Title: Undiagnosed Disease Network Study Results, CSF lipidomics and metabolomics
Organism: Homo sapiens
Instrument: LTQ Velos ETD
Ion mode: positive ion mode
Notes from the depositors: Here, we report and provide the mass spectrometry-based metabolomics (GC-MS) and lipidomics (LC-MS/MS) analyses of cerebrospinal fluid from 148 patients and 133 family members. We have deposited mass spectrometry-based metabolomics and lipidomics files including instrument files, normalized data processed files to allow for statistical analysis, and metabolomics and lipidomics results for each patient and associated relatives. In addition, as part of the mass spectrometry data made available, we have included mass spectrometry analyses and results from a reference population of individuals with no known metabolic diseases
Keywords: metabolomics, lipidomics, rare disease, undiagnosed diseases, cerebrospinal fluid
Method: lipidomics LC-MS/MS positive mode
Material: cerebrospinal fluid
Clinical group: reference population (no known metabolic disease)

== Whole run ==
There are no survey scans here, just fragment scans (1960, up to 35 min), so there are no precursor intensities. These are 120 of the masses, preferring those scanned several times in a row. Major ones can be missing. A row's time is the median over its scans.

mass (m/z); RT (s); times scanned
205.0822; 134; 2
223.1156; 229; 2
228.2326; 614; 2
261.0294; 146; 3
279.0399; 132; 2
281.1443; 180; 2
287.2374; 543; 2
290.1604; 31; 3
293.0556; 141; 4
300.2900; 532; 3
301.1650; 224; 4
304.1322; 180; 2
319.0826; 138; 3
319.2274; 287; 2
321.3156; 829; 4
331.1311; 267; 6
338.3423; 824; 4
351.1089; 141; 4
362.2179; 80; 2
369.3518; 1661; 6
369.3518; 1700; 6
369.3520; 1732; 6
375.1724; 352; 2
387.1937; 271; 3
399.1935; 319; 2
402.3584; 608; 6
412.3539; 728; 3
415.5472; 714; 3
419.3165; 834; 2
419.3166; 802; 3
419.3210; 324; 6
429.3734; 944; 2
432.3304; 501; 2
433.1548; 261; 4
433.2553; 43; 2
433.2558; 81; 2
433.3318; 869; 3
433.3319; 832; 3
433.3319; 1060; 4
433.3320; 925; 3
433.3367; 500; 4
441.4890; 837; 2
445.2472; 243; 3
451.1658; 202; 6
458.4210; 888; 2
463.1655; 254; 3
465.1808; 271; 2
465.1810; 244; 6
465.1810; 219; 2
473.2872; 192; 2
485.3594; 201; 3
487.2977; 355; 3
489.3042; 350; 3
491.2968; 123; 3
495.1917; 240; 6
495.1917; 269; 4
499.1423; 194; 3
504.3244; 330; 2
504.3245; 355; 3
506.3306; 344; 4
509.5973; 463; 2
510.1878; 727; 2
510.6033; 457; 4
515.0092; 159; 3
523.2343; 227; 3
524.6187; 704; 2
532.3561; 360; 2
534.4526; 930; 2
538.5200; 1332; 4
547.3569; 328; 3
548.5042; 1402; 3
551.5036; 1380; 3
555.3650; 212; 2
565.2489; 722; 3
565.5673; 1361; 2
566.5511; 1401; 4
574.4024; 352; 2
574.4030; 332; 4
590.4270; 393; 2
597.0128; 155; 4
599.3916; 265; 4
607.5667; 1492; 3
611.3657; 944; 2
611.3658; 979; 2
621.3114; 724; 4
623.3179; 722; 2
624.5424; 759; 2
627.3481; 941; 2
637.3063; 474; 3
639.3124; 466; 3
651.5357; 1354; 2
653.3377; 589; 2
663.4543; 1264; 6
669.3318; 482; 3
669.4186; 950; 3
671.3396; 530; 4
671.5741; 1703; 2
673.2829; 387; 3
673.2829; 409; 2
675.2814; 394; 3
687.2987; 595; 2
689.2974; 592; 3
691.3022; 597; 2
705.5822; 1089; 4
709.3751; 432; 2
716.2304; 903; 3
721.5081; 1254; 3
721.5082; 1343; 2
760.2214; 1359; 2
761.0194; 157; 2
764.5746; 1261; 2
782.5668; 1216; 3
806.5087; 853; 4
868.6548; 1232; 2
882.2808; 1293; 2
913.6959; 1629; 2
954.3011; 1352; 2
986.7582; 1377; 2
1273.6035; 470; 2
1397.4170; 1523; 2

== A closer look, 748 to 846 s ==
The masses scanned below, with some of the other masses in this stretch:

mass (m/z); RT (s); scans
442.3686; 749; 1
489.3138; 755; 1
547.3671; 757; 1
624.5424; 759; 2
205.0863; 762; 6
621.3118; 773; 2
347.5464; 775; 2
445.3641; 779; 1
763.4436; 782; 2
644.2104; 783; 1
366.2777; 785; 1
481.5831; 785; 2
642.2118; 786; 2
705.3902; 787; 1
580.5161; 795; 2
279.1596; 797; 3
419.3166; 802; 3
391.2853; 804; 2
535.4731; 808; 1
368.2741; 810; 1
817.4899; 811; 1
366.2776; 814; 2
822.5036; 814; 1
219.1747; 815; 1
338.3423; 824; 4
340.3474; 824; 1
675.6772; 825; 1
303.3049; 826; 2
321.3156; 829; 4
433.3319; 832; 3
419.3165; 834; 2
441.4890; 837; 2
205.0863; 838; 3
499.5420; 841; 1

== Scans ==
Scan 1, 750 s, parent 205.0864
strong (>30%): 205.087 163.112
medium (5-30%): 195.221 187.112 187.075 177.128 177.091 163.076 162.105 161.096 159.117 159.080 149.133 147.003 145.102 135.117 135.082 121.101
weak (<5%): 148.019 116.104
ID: Ion formula probably C12H13O3+. A better scan would help confirm this.

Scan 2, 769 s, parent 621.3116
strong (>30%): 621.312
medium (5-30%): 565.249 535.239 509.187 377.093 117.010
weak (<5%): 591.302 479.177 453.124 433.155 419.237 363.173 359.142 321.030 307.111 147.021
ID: Ion C33H51O7P2+, likely [M+H]+ of C33H50O7P2; structure open. A better scan would help confirm this.
Fragment ions:
- 621.312 C33H51O7P2+ (precursor)
- 591.302 C32H49O6P2+ loss of CH2O
- 565.249 C29H43O7P2+ loss of C4H8
- 535.239 C28H41O6P2+ loss of C5H10O
- 509.187 C25H35O7P2+ loss of C8H16
- 479.177 C24H33O6P2+ loss of C9H18O
- 453.124 C21H27O7P2+ loss of C12H24
- 433.155 C19H31O7P2+ loss of C14H20
- 377.093 C15H23O7P2+
- 363.173 C20H28O4P+
- 147.021 C5H8O3P+
Possible structures for C33H50O7P2 [M+H]+ (probability):
- CC(C)(C)c1ccc(OP2OCC3(CO2)COP(=O)(Oc2ccc(C(C)(C)C)cc2C(C)(C)C)OC3)c(C(C)(C)C)c1 0.29
- CC(C)(C)c1ccc(OP2(=O)OCC3(CO2)COP(=O)(c2ccc(C(C)(C)C)cc2C(C)(C)C)OC3)c(C(C)(C)C)c1 (in silico) 0.03
- other 0.68

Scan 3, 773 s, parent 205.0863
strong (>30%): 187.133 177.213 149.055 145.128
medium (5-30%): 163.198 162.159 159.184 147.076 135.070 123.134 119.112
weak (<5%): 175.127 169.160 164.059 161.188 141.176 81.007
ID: Ion formula probably C12H13O3+. A better scan would help confirm this. Some main peaks are unassigned, so the spectrum may be mixed.

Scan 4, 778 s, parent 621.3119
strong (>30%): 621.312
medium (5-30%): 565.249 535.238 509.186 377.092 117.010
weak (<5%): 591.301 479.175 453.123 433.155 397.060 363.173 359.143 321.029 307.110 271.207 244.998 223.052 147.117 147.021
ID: Ion formula probably C33H51O7P2+. A better scan would help confirm this.
Fragment ions:
- 621.312 C33H51O7P2+ (precursor)
- 591.301 C32H49O6P2+ loss of CH2O
- 565.249 C29H43O7P2+ loss of C4H8
- 535.238 C28H41O6P2+ loss of C5H10O
- 509.186 C25H35O7P2+ loss of C8H16
- 479.175 C24H33O6P2+ loss of C9H18O
- 453.123 C21H27O7P2+ loss of C12H24
- 433.155 C19H31O7P2+ loss of C14H20
- 397.060 C17H19O7P2+
- 377.092 C15H23O7P2+
- 363.173 C20H28O4P+
- 359.143 C20H24O4P+
- 307.110 C16H20O4P+
- 147.117 C11H15+
- 147.021 C5H8O3P+
Possible structures for C33H50O7P2 [M+H]+ (probability):
- CC(C)(C)c1ccc(OP2OCC3(CO2)COP(=O)(Oc2ccc(C(C)(C)C)cc2C(C)(C)C)OC3)c(C(C)(C)C)c1 0.22
- other 0.78

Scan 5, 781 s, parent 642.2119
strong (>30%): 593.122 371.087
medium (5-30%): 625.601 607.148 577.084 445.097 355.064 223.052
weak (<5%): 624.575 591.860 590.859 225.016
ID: Reads as siloxane background ion. A better scan would help confirm this.

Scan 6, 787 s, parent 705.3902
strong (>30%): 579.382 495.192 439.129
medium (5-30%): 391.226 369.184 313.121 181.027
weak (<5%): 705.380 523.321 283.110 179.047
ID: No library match. Ranked ion formulas (unconfirmed): C42H58O7P+ 0.09.

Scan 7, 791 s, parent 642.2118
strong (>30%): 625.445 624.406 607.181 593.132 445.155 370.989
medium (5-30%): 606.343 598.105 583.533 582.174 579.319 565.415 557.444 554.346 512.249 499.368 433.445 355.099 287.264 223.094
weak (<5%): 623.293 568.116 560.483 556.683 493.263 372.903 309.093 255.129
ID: Reads as siloxane background ion. A better scan would help confirm this.

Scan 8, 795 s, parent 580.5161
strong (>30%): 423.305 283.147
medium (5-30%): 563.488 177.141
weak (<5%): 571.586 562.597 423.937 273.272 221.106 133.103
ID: Ion formula probably C32H70NO7+. A better scan would help confirm this. Some main peaks are unassigned, so the spectrum may be mixed.

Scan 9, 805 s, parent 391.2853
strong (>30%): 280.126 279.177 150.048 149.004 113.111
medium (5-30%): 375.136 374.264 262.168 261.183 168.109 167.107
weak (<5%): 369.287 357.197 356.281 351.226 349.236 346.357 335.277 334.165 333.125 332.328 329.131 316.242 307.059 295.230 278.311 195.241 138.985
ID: Ion formula probably C24H39O4+. A better scan would help confirm this. Some main peaks are unassigned, so the spectrum may be mixed.

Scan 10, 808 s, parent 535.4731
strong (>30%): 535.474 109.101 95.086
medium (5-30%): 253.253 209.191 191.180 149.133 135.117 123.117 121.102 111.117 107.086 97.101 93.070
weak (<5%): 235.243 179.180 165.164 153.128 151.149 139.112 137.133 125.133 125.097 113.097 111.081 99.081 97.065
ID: Ion formula probably C34H63O4+.
Fragment ions:
- 535.474 C34H63O4+ (precursor)
- 253.253 C17H33O+
- 235.243 C17H31+
- 209.191 C14H25O+
- 191.180 C14H23+
- 153.128 C10H17O+
- 151.149 C11H19+
- 149.133 C11H17+
- 139.112 C9H15O+
- 137.133 C10H17+
- 135.117 C10H15+
- 123.117 C9H15+
- 121.102 C9H13+
- 111.117 C8H15+
- 111.081 C7H11O+
- 109.101 C8H13+
- 107.086 C8H11+
- 99.081 C6H11O+
- 97.101 C7H13+
- 95.086 C7H11+
- 93.070 C7H9+

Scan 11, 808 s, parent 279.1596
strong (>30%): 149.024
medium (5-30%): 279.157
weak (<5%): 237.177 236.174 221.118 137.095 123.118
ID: [M+H]+ of C16H22O4; a weak lead is Dibutyl phthalate, CCCCOC(=O)c1ccccc1C(=O)OCCCC or something close to it. Likely class: Benzene and substituted derivatives.
Fragment ions:
- 279.157 C16H23O4+ (precursor)
- 149.024 C8H5O3+ loss of C8H18O

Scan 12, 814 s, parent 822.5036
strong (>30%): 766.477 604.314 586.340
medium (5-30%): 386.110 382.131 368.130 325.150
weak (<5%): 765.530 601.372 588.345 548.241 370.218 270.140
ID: Ion C48H69N3NaO7+, likely [M+Na]+ of C48H69N3O7; structure open. A better scan would help confirm this.
Fragment ions:
- 604.314 C36H43N3NaO4+
- 586.340 C37H45N3NaO2+
- 368.130 C24H18NO3+
Possible structures for C48H69N3O7 [M+Na]+ (probability):
- CC(C)(C)c1cc(Cn2c(=O)n(Cc3cc(C(C)(C)C)c(O)c(C(C)(C)C)c3)c(=O)n(Cc3cc(C(C)(C)C)c(O)c(C(C)(C)CO)c3)c2=O)cc(C(C)(C)C)c1O (in silico) 0.05
- CC(C)(C)c1cc(Cn2c(=O)n(Cc3cc(C(C)(C)C)c(O)c(C(C)(C)C)c3)c(=O)n(C(O)c3cc(C(C)(C)C)c(O)c(C(C)(C)C)c3)c2=O)cc(C(C)(C)C)c1O (in silico) 0.03
- CC(C)(C)c1cc(Cn2c(=O)n(Cc3cc(C(C)(C)C)c(O)c(C(C)(C)C)c3)c(=O)n(Cc3cc(C(C)(C)C)c(O)c(C(C)(C)C)c3O)c2=O)cc(C(C)(C)C)c1O (in silico) 0.03
- other 0.89

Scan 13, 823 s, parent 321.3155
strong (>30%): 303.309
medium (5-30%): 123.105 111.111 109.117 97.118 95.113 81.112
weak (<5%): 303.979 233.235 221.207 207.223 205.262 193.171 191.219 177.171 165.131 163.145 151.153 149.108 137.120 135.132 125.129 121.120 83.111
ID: Composition C22H41O+; not identified further. A better scan would help confirm this.

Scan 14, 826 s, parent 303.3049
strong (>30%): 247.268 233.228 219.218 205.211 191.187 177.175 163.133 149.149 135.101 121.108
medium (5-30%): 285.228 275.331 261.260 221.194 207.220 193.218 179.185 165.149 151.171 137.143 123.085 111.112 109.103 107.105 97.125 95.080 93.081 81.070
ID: Composition C22H39+; not identified further. A better scan would help confirm this.

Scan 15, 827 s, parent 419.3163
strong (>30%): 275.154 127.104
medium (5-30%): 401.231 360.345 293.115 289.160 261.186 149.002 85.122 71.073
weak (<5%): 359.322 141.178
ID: Ion formula probably C26H43O4+. A better scan would help confirm this. Some main peaks are unassigned, so the spectrum may be mixed.

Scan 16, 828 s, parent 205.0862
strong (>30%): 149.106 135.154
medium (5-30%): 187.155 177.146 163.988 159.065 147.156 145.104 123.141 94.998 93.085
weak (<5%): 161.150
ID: Composition C12H13O3+; not identified further. A better scan would help confirm this. Some main peaks are unassigned, so the spectrum may be mixed.

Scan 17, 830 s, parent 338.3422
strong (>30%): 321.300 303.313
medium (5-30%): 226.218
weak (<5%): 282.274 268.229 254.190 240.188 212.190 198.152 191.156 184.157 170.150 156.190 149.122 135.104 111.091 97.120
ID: Ion formula probably C22H44NO+.

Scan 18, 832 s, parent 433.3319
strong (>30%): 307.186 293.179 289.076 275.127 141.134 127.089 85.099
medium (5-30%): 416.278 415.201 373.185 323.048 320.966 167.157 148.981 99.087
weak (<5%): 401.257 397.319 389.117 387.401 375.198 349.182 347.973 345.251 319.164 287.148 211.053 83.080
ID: Ion formula probably C27H45O4+. A better scan would help confirm this. Some main peaks are unassigned, so the spectrum may be mixed.

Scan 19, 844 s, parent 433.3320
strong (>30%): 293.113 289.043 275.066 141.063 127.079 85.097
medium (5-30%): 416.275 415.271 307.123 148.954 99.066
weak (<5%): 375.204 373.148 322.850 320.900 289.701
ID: Ion formula probably C27H45O4+. A better scan would help confirm this. Some main peaks are unassigned, so the spectrum may be mixed.

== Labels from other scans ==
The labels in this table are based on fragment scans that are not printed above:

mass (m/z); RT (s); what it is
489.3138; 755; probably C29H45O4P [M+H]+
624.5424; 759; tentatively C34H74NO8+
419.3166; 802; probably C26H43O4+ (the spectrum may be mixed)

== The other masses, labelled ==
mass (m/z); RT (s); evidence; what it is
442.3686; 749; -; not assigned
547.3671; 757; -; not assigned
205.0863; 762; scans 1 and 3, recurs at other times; tentatively C12H13O3+ (perhaps background, or a peak's tail)
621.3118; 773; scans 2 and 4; probably C33H50O7P2 [M+H]+
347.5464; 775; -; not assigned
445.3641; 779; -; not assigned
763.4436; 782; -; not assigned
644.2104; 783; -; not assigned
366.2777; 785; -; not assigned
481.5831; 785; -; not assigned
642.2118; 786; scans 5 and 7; probably a siloxane background ion
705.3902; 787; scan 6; not assigned
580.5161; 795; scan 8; tentatively C32H70NO7+ (the spectrum may be mixed)
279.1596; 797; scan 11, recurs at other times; tentatively Dibutyl phthalate or an isomer, C16H22O4 [M+H]+, usually a lab contaminant (perhaps background, or a peak's tail)
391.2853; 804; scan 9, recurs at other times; tentatively C24H39O4+ (the spectrum may be mixed) (perhaps background, or a peak's tail)
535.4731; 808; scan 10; tentatively C34H63O4+
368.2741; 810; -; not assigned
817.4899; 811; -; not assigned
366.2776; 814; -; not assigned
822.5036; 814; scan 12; probably C48H69N3O7 [M+Na]+
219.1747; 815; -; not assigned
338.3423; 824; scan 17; tentatively C22H44NO+
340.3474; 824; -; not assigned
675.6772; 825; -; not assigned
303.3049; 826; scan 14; probably C22H39+
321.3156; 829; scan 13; probably C22H41O+
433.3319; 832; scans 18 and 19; tentatively C27H45O4+ (the spectrum may be mixed)
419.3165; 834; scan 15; tentatively C26H43O4+ (the spectrum may be mixed)
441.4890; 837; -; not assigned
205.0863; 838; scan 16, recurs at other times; probably C12H13O3+ (the spectrum may be mixed) (perhaps background, or a peak's tail)
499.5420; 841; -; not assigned